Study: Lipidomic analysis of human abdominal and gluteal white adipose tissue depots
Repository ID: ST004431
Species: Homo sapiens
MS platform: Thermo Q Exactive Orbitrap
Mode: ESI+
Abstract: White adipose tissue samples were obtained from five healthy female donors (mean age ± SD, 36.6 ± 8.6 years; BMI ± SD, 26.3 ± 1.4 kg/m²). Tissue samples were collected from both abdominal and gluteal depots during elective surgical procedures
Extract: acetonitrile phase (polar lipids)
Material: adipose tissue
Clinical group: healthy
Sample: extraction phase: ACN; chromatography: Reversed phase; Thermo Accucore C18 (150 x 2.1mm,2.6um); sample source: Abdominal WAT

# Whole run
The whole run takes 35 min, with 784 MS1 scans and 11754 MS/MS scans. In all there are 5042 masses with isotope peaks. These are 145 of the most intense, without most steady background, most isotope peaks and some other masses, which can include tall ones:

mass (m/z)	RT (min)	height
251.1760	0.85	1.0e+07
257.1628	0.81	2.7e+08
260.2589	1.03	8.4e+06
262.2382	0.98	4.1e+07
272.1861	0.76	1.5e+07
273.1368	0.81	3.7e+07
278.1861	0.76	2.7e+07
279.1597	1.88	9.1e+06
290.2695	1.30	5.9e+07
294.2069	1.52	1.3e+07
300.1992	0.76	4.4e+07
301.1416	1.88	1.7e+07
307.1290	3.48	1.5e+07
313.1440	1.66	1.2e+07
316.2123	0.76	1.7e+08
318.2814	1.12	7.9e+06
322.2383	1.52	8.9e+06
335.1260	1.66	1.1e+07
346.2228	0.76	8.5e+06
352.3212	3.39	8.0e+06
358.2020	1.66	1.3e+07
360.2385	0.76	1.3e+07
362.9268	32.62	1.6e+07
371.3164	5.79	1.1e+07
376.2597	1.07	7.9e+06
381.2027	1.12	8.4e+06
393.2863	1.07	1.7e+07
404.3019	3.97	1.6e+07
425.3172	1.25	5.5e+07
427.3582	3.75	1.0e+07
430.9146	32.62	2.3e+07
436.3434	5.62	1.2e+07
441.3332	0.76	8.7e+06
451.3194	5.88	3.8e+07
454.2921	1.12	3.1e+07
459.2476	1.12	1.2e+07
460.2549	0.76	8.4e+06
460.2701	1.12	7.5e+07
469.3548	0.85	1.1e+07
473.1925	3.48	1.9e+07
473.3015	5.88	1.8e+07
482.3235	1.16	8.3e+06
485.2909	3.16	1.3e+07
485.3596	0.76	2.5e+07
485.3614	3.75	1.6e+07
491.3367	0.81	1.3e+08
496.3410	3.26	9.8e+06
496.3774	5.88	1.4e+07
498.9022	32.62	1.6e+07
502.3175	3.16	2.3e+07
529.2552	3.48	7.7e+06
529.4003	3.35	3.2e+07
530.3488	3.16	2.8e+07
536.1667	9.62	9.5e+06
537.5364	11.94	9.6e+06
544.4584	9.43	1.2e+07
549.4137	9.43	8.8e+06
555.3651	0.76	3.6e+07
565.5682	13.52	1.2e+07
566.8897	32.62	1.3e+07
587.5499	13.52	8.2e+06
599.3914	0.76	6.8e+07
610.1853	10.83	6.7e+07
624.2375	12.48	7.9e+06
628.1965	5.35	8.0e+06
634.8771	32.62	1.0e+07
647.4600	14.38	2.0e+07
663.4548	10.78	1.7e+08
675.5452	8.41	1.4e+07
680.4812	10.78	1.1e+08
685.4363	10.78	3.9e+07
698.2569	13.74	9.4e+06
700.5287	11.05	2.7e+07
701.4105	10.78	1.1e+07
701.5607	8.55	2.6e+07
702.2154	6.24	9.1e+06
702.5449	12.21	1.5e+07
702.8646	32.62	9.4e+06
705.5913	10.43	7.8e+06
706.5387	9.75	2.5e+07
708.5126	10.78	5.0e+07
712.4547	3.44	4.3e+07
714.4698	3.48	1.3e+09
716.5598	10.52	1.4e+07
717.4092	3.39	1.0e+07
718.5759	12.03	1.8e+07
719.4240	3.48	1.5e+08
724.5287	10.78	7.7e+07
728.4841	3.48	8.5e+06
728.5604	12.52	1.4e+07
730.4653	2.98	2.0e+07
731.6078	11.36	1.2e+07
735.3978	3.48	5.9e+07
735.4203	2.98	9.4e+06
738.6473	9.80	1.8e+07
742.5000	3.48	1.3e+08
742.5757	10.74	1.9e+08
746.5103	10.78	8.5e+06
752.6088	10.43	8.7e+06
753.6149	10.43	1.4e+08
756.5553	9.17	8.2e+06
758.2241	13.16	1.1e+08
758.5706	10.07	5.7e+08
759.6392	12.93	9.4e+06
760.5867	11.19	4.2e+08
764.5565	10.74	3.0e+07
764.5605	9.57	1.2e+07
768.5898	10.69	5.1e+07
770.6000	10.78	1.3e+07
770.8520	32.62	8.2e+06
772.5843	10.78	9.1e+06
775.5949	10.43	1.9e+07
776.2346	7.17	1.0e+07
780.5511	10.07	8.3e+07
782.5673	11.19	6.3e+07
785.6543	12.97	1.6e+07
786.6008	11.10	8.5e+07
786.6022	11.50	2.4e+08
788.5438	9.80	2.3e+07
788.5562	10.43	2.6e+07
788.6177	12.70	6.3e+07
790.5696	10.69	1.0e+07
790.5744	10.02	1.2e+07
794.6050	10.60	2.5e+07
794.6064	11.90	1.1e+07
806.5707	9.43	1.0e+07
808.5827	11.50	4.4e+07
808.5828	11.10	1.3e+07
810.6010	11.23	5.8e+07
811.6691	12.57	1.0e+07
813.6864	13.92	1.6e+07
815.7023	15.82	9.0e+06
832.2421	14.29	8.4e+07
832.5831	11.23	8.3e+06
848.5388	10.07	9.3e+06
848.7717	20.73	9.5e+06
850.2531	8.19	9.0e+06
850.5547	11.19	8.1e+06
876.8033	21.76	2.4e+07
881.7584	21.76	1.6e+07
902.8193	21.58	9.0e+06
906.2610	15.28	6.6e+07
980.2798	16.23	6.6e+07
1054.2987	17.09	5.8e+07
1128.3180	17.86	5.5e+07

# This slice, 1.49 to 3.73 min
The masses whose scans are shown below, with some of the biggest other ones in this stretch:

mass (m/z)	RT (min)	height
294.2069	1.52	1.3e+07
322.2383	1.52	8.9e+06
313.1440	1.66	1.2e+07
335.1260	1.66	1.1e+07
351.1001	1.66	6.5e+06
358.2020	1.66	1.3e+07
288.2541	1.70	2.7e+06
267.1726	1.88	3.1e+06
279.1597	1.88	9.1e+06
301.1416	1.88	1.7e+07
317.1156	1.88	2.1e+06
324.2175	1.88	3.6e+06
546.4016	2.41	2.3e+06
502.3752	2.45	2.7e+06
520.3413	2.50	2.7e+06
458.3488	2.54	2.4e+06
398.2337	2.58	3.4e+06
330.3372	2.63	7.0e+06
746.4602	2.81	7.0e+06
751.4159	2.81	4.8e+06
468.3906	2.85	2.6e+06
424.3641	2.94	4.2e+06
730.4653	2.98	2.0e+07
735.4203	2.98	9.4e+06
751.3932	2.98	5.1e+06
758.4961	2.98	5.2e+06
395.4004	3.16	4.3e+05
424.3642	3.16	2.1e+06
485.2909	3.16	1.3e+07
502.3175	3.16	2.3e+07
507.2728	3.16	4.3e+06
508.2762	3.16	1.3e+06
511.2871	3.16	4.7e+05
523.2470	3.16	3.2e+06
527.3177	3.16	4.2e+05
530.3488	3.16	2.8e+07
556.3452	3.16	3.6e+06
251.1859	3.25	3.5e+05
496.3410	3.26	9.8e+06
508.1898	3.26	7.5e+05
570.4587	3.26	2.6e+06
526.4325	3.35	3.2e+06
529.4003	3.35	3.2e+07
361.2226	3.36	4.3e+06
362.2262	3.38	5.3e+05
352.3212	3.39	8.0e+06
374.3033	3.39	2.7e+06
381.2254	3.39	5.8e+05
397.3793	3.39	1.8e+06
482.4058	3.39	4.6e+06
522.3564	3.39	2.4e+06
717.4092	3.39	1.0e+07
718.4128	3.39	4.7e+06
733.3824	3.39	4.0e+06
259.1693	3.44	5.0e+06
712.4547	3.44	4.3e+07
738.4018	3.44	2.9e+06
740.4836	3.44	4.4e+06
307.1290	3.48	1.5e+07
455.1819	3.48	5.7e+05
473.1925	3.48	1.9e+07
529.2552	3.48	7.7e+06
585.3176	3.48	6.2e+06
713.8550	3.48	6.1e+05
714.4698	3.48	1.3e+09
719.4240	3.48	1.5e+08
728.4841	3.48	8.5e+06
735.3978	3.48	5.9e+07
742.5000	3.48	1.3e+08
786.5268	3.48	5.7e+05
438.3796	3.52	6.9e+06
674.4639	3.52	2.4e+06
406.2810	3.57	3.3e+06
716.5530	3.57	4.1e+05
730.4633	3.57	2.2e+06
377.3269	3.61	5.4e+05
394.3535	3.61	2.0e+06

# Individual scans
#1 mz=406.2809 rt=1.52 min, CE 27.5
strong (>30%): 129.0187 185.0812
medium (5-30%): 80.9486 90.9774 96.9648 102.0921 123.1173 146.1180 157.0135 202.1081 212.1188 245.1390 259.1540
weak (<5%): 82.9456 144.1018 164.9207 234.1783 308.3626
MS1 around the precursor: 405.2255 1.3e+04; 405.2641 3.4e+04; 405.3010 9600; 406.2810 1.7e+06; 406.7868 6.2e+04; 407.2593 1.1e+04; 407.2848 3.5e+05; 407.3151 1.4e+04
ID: [M+NH4]+ of C20H36O7; a weak lead is CCCCCCOC(=O)C(O)(CC(=O)OCCCC)CC(=O)OCCCC or something close to it. Class: Carboxylic acids and derivatives.
Possible structures for C20H36O7 [M+NH4]+ (probability):
CCCCCCOC(=O)C(O)(CC(=O)OCCCC)CC(=O)OCCCC (41%)
CCCCCCOC(=O)CC(O)(CC(=O)OCCCC)C(=O)OCCCC (in silico) (7%)
other (52%)

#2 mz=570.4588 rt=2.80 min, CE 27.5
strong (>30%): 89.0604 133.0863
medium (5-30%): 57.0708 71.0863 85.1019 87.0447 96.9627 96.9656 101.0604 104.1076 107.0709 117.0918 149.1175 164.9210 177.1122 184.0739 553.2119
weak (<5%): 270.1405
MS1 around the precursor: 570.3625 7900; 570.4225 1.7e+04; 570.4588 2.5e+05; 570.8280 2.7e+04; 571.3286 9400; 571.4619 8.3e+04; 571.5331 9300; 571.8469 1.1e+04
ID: Ion C29H64NO9+, likely [M+NH4]+ of C29H60O9; structure open. Class: Organooxygen compounds.
Possible structures for C29H60O9 [M+NH4]+ (probability):
CCCCCCCCCCCCCOCCOCCOCCOCCOCCOCCOCCOCCO (12%)
CCCCCCCCCCCC(C)OCCOCCOCCOCCOCCOCCOCCOCCO (10%)
CCCCCCCCCCOCCOCCOCCOCCOCCOCCOCCOCCOC(C)C (5%)
CC(C)CCCCCCCCCCOCCOCCOCCOCCOCCOCCOCCOCCO (3%)
other (70%)

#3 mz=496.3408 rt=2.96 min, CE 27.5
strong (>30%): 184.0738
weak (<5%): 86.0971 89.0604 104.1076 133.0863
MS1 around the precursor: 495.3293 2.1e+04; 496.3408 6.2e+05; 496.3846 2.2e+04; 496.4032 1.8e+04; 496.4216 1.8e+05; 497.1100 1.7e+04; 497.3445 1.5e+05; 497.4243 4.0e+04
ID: Level 3: LPC 16:0 | C24H50NO7P | [M+H]+. Branching and the place of the chain on the backbone are not determined.

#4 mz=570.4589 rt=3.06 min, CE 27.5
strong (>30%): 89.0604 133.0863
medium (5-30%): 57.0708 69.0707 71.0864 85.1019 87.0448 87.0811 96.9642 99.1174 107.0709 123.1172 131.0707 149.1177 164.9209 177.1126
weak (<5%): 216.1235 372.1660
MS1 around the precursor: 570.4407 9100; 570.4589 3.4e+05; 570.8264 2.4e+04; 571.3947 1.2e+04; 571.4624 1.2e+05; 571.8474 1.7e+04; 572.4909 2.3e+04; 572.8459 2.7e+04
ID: Ion C29H64NO9+, likely [M+NH4]+ of C29H60O9; structure open. Class: Organooxygen compounds.
Possible structures for C29H60O9 [M+NH4]+ (probability):
CCCCCCCCCCCCCOCCOCCOCCOCCOCCOCCOCCOCCO (12%)
CCCCCCCCCCCC(C)OCCOCCOCCOCCOCCOCCOCCOCCO (10%)
CCCCCCCCCCOCCOCCOCCOCCOCCOCCOCCOCCOC(C)C (5%)
CC(C)CCCCCCCCCCOCCOCCOCCOCCOCCOCCOCCOCCO (3%)
other (70%)

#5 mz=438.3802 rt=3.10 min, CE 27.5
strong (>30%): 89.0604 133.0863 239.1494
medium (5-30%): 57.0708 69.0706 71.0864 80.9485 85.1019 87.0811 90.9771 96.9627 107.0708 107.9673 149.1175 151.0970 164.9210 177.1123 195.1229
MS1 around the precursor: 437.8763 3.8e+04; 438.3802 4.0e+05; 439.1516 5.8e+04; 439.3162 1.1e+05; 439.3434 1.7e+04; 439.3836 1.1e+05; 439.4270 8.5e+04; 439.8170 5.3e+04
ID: Ion C23H52NO6+, likely [M+NH4]+ of C23H48O6; structure open. Class: Organooxygen compounds.

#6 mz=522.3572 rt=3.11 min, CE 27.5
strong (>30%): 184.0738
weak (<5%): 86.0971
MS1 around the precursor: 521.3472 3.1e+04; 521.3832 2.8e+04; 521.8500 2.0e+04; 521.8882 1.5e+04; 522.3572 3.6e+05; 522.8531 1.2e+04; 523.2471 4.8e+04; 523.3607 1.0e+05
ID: The ion is C26H53NO7P+. Class: Glycerophospholipids.

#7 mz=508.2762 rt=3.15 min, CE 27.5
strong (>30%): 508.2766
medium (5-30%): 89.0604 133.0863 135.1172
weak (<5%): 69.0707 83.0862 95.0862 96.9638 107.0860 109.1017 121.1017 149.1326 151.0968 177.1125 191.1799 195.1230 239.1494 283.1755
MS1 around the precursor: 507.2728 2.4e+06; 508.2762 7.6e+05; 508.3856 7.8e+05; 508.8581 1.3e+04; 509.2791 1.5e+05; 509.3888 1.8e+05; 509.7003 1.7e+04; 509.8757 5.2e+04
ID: Small ions: 135.1172 C10H15+, 133.0863 C6H13O3+, 121.1017 C9H13+, 107.0860 C8H11+, 89.0604 C4H9O2+. Often a marker: 133.0863 (polyethylene glycol unit), 89.0604 (polyethylene glycol unit); isomers are possible. The spectrum may be mixed.

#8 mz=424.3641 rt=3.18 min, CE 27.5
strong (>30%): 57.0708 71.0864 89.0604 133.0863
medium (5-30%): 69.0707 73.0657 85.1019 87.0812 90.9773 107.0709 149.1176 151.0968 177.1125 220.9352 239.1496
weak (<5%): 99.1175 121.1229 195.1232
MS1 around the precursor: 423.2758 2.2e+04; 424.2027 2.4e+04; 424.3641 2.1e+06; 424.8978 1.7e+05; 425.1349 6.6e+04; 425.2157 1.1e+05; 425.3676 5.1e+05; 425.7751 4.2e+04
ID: Laureth-5, CCCCCCCCCCCCOCCOCCOCCOCCOCCO or a close isomer (C22H46O6, [M+NH4]+). Class: Organooxygen compounds.
Possible structures for C22H46O6 [M+NH4]+ (probability):
Laureth-5, CCCCCCCCCCCCOCCOCCOCCOCCOCCO (35%)
CCCCCC(C)CCCCCOCCOCCOCCOCCOCCO (7%)
CCCCCCCCC(C)CCOCCOCCOCCOCCOCCO (6%)
CCCCCCC(C)CCCCOCCOCCOCCOCCOCCO (3%)
other (49%)

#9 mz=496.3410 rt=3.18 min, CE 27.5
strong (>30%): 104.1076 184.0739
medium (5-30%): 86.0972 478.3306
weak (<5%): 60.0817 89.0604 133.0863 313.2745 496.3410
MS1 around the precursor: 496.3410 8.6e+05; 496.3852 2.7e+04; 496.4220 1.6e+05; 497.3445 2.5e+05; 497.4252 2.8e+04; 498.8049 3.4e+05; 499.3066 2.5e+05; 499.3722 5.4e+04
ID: Lipid: LPC 16:0 (C24H50NO7P, [M+H]+). The spectrum gives chain length, not branching or attachment site.

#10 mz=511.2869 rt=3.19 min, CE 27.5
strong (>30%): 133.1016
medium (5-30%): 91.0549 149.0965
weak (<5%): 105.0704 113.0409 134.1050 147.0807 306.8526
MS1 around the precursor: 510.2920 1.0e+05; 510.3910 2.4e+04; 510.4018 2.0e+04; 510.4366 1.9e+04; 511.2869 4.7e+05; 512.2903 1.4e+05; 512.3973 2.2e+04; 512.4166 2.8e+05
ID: Small ions: 149.0965 C10H13O+, 133.1016 C10H13+, 91.0549 C7H7+.

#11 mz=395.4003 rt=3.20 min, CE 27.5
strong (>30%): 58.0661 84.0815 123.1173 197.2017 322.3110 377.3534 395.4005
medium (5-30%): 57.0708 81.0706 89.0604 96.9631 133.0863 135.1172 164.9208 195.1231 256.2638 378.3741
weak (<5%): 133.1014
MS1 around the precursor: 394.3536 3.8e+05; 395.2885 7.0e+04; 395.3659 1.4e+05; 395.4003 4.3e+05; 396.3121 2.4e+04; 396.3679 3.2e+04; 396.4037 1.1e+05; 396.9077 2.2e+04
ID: Mass differences fit NH3 to 378.3741. [M+H]+ of C25H50N2O; a weak lead is N-(2,2,6,6-tetramethylpiperidin-4-yl)hexadecanamide, CCCCCCCCCCCCCCCC(=O)NC1CC(C)(C)NC(C)(C)C1 or something close to it.

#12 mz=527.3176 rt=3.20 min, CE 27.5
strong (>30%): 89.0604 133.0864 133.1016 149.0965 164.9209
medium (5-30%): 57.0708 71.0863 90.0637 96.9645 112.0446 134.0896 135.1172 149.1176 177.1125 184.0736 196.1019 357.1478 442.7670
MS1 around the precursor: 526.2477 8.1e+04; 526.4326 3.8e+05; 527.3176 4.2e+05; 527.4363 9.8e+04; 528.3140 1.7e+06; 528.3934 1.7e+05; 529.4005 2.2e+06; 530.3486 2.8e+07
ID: Small ions: 149.1176 C7H17O3+, 149.0965 C10H13O+, 133.1016 C10H13+, 133.0864 C6H13O3+, 89.0604 C4H9O2+. Often a marker: 133.0864 (polyethylene glycol unit), 89.0604 (polyethylene glycol unit); isomers are possible.

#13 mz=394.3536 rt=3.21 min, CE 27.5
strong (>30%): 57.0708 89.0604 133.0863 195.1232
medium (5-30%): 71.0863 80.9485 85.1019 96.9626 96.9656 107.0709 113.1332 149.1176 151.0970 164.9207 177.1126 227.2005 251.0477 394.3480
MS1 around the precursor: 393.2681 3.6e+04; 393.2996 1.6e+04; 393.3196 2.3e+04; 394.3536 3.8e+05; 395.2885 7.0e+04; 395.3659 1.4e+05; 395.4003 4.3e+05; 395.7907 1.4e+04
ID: Fragment formulas: 195.1232 C8H19O5+, 107.0709 C4H11O3+, 71.0863 C5H11+, 57.0708 C4H9+. Ion C21H48NO5+, likely [M+NH4]+ of C21H44O5; structure open. Class: Organooxygen compounds.

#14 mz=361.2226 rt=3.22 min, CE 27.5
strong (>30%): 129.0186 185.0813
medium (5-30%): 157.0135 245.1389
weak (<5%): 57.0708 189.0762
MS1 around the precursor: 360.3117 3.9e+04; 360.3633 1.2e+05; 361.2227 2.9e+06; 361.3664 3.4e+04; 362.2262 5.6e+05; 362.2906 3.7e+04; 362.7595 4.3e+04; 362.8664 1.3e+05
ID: [M+H]+ of Tributyl citrate (C18H32O7); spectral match. O=C(CC(O)(CC(=O)OCCCC)C(=O)OCCCC)OCCCC Isomers are not excluded. Belongs to Organic acids and derivatives > Carboxylic acids and derivatives.

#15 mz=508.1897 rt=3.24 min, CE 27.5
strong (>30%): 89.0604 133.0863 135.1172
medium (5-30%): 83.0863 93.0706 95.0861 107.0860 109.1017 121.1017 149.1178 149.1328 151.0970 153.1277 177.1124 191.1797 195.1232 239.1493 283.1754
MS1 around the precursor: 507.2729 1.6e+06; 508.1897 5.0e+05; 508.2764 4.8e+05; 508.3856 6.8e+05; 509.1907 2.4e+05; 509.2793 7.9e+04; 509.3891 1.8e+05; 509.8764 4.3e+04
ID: Small ions: 135.1172 C10H15+, 133.0863 C6H13O3+, 121.1017 C9H13+, 95.0861 C7H11+, 89.0604 C4H9O2+. Often a marker: 133.0863 (polyethylene glycol unit), 89.0604 (polyethylene glycol unit); isomers are possible. The spectrum may be mixed.

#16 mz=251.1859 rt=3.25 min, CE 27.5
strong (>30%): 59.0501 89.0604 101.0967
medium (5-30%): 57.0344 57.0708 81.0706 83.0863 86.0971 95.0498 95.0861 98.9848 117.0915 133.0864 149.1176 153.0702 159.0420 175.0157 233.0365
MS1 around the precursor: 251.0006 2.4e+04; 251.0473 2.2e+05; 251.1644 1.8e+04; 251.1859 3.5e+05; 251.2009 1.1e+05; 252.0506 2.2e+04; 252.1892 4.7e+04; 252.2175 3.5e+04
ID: Ion C12H27O5+, likely [M+H]+ of C12H26O5; structure open.

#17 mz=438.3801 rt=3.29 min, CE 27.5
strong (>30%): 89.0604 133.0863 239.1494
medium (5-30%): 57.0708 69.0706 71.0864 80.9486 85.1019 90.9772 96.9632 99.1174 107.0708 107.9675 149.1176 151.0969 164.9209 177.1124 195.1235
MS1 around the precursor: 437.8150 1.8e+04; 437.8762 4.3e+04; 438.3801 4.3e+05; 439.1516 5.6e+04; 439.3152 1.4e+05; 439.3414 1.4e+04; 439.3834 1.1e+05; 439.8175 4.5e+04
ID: Fragment formulas: 239.1494 C10H23O6+, 149.1176 C7H17O3+, 71.0864 C5H11+, 57.0708 C4H9+. Ion C23H52NO6+, likely [M+NH4]+ of C23H48O6; structure open. Class: Organooxygen compounds.

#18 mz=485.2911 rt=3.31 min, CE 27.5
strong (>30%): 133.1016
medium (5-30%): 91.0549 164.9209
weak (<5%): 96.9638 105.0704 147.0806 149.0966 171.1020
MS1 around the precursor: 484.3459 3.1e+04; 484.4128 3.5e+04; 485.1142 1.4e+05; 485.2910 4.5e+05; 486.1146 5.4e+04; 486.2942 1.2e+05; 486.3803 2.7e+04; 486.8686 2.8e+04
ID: C29H40O6, [M+H]+: CCCc1ccc(C2OC(C(O)CO)C3OC(c4ccc(CCC)cc4)OC(CCC)C3O2)cc1 or an isomer (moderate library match). Compound class: Benzenoids > Benzene and substituted derivatives.

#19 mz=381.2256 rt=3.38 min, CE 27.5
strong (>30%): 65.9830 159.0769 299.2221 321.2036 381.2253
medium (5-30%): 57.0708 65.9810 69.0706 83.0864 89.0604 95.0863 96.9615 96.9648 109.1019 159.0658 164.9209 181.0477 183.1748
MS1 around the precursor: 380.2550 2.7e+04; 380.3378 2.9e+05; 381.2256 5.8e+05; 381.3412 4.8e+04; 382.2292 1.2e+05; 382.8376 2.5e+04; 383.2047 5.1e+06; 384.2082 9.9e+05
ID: Mass differences fit C2H4O2 to 321.2036. Best ion formula, uncertain: C19H34NaO6+.

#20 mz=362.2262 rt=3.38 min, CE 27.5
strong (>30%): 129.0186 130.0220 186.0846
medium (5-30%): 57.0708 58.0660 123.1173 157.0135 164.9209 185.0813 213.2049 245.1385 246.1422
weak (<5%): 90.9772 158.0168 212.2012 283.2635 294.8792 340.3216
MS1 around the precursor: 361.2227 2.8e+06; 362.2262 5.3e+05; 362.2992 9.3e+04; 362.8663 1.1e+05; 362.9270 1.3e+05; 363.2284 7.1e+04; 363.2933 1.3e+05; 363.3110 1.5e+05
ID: Likely Tributyl citrate, CCCCOC(=O)CC(O)(CC(=O)OCCCC)C(=O)OCCCC (C18H32O7, [M+H]+). Class: Carboxylic acids and derivatives. The selected precursor is its M+1 isotope peak.

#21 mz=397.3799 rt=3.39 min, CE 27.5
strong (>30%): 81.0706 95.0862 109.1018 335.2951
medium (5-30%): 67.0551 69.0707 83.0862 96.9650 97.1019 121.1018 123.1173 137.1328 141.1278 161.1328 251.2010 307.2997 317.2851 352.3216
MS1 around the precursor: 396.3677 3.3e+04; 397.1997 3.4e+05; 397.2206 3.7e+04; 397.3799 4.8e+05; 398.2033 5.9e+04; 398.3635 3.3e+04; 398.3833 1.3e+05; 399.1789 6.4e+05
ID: Mass differences fit C2H7N to 352.3216. Formula candidates: C24H49N2O2+ 0.60. The first would be C24H48N2O2 as [M+H]+. If C24H49N2O2+: assigned ions: 109.1018 C8H13+, 95.0862 C7H11+, 81.0706 C6H9+.

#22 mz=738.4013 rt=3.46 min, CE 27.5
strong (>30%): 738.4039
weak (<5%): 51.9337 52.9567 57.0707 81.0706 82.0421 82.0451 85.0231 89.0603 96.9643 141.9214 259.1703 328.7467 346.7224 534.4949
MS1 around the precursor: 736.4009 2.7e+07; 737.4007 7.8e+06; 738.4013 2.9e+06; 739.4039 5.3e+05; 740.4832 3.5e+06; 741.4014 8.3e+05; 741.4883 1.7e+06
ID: Small ions: 89.0603 C4H9O2+, 81.0706 C6H9+. Often a marker: 89.0603 (polyethylene glycol unit); isomers are possible.

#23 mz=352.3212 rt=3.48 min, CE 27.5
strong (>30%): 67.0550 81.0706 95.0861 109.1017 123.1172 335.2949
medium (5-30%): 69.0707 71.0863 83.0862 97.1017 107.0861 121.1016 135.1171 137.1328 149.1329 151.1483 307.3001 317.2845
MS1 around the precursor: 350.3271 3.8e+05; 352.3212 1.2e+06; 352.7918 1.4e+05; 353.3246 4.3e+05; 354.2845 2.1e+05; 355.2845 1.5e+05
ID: Mass differences fit NH3 to 335.2949, H2O + NH3 to 317.2845, CH3NO to 307.3001. A weak lead: FA 22:3, C22H38O2, [M+NH4]+.

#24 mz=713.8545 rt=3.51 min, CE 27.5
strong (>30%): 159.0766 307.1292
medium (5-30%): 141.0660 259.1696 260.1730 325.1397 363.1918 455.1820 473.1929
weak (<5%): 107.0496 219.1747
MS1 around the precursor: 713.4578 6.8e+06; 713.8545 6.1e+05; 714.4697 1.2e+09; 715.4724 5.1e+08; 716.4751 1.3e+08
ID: Small ions: 159.0766 C6H11N2O3+, 141.0660 C6H9N2O2+. The spectrum may be mixed.

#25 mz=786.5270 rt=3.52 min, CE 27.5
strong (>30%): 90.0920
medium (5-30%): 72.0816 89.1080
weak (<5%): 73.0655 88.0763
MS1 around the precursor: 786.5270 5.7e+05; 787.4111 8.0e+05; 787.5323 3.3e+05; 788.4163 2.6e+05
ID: Small ions: 90.0920 C4H12NO+, 89.1080 C4H13N2+.

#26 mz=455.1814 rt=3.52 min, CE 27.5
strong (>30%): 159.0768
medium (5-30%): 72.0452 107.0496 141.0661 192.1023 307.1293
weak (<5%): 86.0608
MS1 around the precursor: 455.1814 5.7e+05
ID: Small ions: 159.0768 C6H11N2O3+, 141.0661 C6H9N2O2+, 107.0496 C7H7O+.

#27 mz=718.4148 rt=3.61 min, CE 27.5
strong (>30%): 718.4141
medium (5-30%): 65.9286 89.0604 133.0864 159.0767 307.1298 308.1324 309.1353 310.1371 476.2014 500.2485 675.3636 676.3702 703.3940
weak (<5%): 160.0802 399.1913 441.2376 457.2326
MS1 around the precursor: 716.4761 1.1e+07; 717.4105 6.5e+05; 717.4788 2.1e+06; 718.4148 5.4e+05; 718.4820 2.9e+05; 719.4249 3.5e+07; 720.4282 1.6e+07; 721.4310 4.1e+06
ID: Small ions: 159.0767 C6H11N2O3+, 133.0864 C6H13O3+, 89.0604 C4H9O2+. Often a marker: 133.0864 (polyethylene glycol unit), 89.0604 (polyethylene glycol unit); isomers are possible.

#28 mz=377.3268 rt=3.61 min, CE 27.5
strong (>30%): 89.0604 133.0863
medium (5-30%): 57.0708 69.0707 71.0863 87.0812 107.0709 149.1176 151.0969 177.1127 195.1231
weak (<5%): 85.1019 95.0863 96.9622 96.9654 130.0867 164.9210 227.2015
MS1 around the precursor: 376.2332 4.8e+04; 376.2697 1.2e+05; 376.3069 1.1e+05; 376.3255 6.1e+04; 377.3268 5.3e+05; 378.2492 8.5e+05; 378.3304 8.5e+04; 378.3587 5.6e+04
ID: This mass peaks at the same time as that of scan 13, and together they fit one molecule, C21H44O5, as [M+NH4]+ there and [M+H]+ here. Assigned product ions: 195.1231 C8H19O5+, 151.0969 C6H15O4+, 149.1176 C7H17O3+, 107.0709 C4H11O3+. [M+H]+ of C21H44O5; a weak lead is 2-[2-[2-(2-tridecoxyethoxy)ethoxy]ethoxy]ethanol, CCCCCCCCCCCCCOCCOCCOCCOCCO or something close to it. Class: Organooxygen compounds.

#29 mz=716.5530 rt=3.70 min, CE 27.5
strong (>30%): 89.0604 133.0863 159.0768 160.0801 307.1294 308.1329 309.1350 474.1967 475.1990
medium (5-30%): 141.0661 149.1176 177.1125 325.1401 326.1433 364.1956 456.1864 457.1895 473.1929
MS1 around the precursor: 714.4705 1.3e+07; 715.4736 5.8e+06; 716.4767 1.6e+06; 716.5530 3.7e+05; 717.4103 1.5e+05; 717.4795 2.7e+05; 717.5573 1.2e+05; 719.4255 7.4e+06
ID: Best ion formula, uncertain: C36H78NO12+. This spectrum alone may not be enough to confirm it. The spectrum may be mixed.

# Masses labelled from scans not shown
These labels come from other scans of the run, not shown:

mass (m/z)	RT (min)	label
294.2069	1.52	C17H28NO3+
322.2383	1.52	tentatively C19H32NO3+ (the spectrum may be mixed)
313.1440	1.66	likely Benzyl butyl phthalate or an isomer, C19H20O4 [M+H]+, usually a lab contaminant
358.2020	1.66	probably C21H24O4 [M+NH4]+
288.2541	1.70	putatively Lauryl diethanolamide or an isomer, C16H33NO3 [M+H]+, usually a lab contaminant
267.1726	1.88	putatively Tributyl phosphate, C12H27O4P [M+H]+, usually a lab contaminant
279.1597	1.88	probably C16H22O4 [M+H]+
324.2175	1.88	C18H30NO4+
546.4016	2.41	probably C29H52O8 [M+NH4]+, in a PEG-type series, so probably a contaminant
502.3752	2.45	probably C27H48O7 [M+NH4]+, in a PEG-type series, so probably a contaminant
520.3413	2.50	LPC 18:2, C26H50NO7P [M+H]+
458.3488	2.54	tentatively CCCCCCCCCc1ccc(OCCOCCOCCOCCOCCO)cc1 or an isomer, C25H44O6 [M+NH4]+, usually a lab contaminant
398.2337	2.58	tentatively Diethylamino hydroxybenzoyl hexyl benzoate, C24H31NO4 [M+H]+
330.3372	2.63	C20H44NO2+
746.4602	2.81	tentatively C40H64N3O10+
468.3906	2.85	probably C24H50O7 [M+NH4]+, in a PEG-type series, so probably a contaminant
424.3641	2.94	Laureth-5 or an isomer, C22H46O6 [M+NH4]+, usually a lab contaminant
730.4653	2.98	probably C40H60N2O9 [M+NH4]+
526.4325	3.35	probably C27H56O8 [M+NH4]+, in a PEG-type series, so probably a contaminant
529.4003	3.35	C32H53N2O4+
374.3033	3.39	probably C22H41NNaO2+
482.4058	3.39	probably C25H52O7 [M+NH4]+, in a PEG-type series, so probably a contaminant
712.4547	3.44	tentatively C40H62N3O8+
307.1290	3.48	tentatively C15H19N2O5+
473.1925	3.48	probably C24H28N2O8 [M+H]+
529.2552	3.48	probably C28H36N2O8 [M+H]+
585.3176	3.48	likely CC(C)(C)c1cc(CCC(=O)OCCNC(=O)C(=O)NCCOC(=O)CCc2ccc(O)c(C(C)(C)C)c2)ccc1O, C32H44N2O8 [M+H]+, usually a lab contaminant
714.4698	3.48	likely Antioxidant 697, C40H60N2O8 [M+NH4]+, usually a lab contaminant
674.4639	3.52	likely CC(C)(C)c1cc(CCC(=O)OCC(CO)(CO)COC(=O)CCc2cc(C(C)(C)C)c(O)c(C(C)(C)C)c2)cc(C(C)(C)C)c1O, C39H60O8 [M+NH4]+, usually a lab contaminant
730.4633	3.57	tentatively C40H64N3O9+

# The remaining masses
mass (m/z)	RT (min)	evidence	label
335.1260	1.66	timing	probably [M+Na]+ of the molecule that gives 313.1440 (likely Benzyl butyl phthalate or an isomer), usually a lab contaminant
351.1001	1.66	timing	probably [M+K]+ of the molecule that gives 313.1440 (likely Benzyl butyl phthalate or an isomer), usually a lab contaminant
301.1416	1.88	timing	probably [M+Na]+ of the molecule that gives 279.1597 (C16H22O4)
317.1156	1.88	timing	probably [M+K]+ of the molecule that gives 279.1597 (C16H22O4)
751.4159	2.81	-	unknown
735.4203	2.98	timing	probably [M+Na]+ of the molecule that gives 730.4653 (C40H60N2O9)
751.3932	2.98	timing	probably [M+K]+ of the molecule that gives 730.4653 (C40H60N2O9)
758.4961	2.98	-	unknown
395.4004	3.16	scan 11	tentatively N-(2,2,6,6-tetramethylpiperidin-4-yl)hexadecanamide or an isomer, C25H50N2O [M+H]+, usually a lab contaminant
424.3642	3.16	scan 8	Laureth-5 or an isomer, C22H46O6 [M+NH4]+, usually a lab contaminant
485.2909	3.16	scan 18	tentatively CCCc1ccc(C2OC(C(O)CO)C3OC(c4ccc(CCC)cc4)OC(CCC)C3O2)cc1 or an isomer, C29H40O6 [M+H]+
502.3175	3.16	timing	probably [M+NH4]+ of the molecule that gives 485.2909 (C29H40O6)
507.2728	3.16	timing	probably [M+Na]+ of the molecule that gives 485.2909 (C29H40O6)
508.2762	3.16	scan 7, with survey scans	probably an isotope peak of 507.2728
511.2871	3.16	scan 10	unknown
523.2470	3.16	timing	probably [M+K]+ of the molecule that gives 485.2909 (C29H40O6)
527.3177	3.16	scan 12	unknown
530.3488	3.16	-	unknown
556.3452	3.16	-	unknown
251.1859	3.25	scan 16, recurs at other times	probably C12H26O5 [M+H]+ (perhaps background, or a peak's tail)
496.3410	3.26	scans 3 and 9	LPC 16:0, C24H50NO7P [M+H]+
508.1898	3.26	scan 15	unknown
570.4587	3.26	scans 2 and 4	probably C29H60O9 [M+NH4]+, in a PEG-type series, so probably a contaminant
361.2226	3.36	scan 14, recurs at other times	putatively Tributyl citrate, C18H32O7 [M+H]+, usually a lab contaminant (perhaps background, or a peak's tail)
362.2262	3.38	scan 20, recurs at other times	perhaps an isotope peak of C18H33O7+ (perhaps background, or a peak's tail)
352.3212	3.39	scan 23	tentatively FA 22:3, C22H38O2 [M+NH4]+
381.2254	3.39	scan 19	tentatively C19H34NaO6+
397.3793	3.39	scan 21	unknown
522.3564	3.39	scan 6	C26H53NO7P+
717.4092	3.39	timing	probably [M+Na]+ of the molecule that gives 712.4547 (tentatively C40H58N2O8)
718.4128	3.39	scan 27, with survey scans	probably an isotope peak of 717.4092
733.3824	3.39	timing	probably [M+K]+ of the molecule that gives 712.4547 (tentatively C40H58N2O8)
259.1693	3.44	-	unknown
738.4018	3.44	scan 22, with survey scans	probably an isotope peak of 735.3978
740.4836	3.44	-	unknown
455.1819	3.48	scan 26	unknown
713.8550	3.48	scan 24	unknown
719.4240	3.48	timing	probably [M+Na]+ of the molecule that gives 714.4698 (likely Antioxidant 697), usually a lab contaminant
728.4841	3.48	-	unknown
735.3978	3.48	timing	probably [M+K]+ of the molecule that gives 714.4698 (likely Antioxidant 697), usually a lab contaminant
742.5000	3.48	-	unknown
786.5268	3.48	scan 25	unknown
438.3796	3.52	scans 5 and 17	probably C23H48O6 [M+NH4]+, in a PEG-type series, so probably a contaminant
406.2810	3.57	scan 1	tentatively CCCCCCOC(=O)C(O)(CC(=O)OCCCC)CC(=O)OCCCC or an isomer, C20H36O7 [M+NH4]+, usually a lab contaminant
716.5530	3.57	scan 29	tentatively C36H78NO12+ (the spectrum may be mixed), in a PEG-type series, so probably a contaminant
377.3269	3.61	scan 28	tentatively 2-[2-[2-(2-tridecoxyethoxy)ethoxy]ethoxy]ethanol or an isomer, C21H44O5 [M+H]+, usually a lab contaminant
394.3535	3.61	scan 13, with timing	probably [M+NH4]+ of the molecule that gives 377.3269 (C21H44O5), usually a lab contaminant

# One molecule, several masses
- At 1.66 min, 3 masses probably come from one molecule, likely Benzyl butyl phthalate or an isomer (C19H20O4), usually a lab contaminant: 313.1440 [M+H]+, 335.1260 [M+Na]+ and 351.1001 [M+K]+.
- At 1.88 min, 3 masses probably come from one molecule, C16H22O4: 279.1597 [M+H]+, 301.1416 [M+Na]+ and 317.1156 [M+K]+.
- At 2.98 min, 3 masses probably come from one molecule, C40H60N2O9: 730.4653 [M+NH4]+, 735.4203 [M+Na]+ and 751.3932 [M+K]+.
- At 3.16 min, 4 masses probably come from one molecule, tentatively CCCc1ccc(C2OC(C(O)CO)C3OC(c4ccc(CCC)cc4)OC(CCC)C3O2)cc1 or an isomer (C29H40O6): 485.2909 [M+H]+, 507.2728 [M+Na]+, 502.3175 [M+NH4]+ and 523.2470 [M+K]+.
- At 3.44 min, 3 masses probably come from one molecule, C40H58N2O8: 712.4547 [M+NH4]+, 717.4092 [M+Na]+ and 733.3824 [M+K]+.
- At 3.48 min, 3 masses probably come from one molecule, likely Antioxidant 697 (C40H60N2O8), usually a lab contaminant: 714.4698 [M+NH4]+, 719.4240 [M+Na]+ and 735.3978 [M+K]+.
- At 3.61 min, 2 masses probably come from one molecule, tentatively 2-[2-[2-(2-tridecoxyethoxy)ethoxy]ethoxy]ethanol or an isomer (C21H44O5), usually a lab contaminant: 377.3269 [M+H]+ and 394.3535 [M+NH4]+.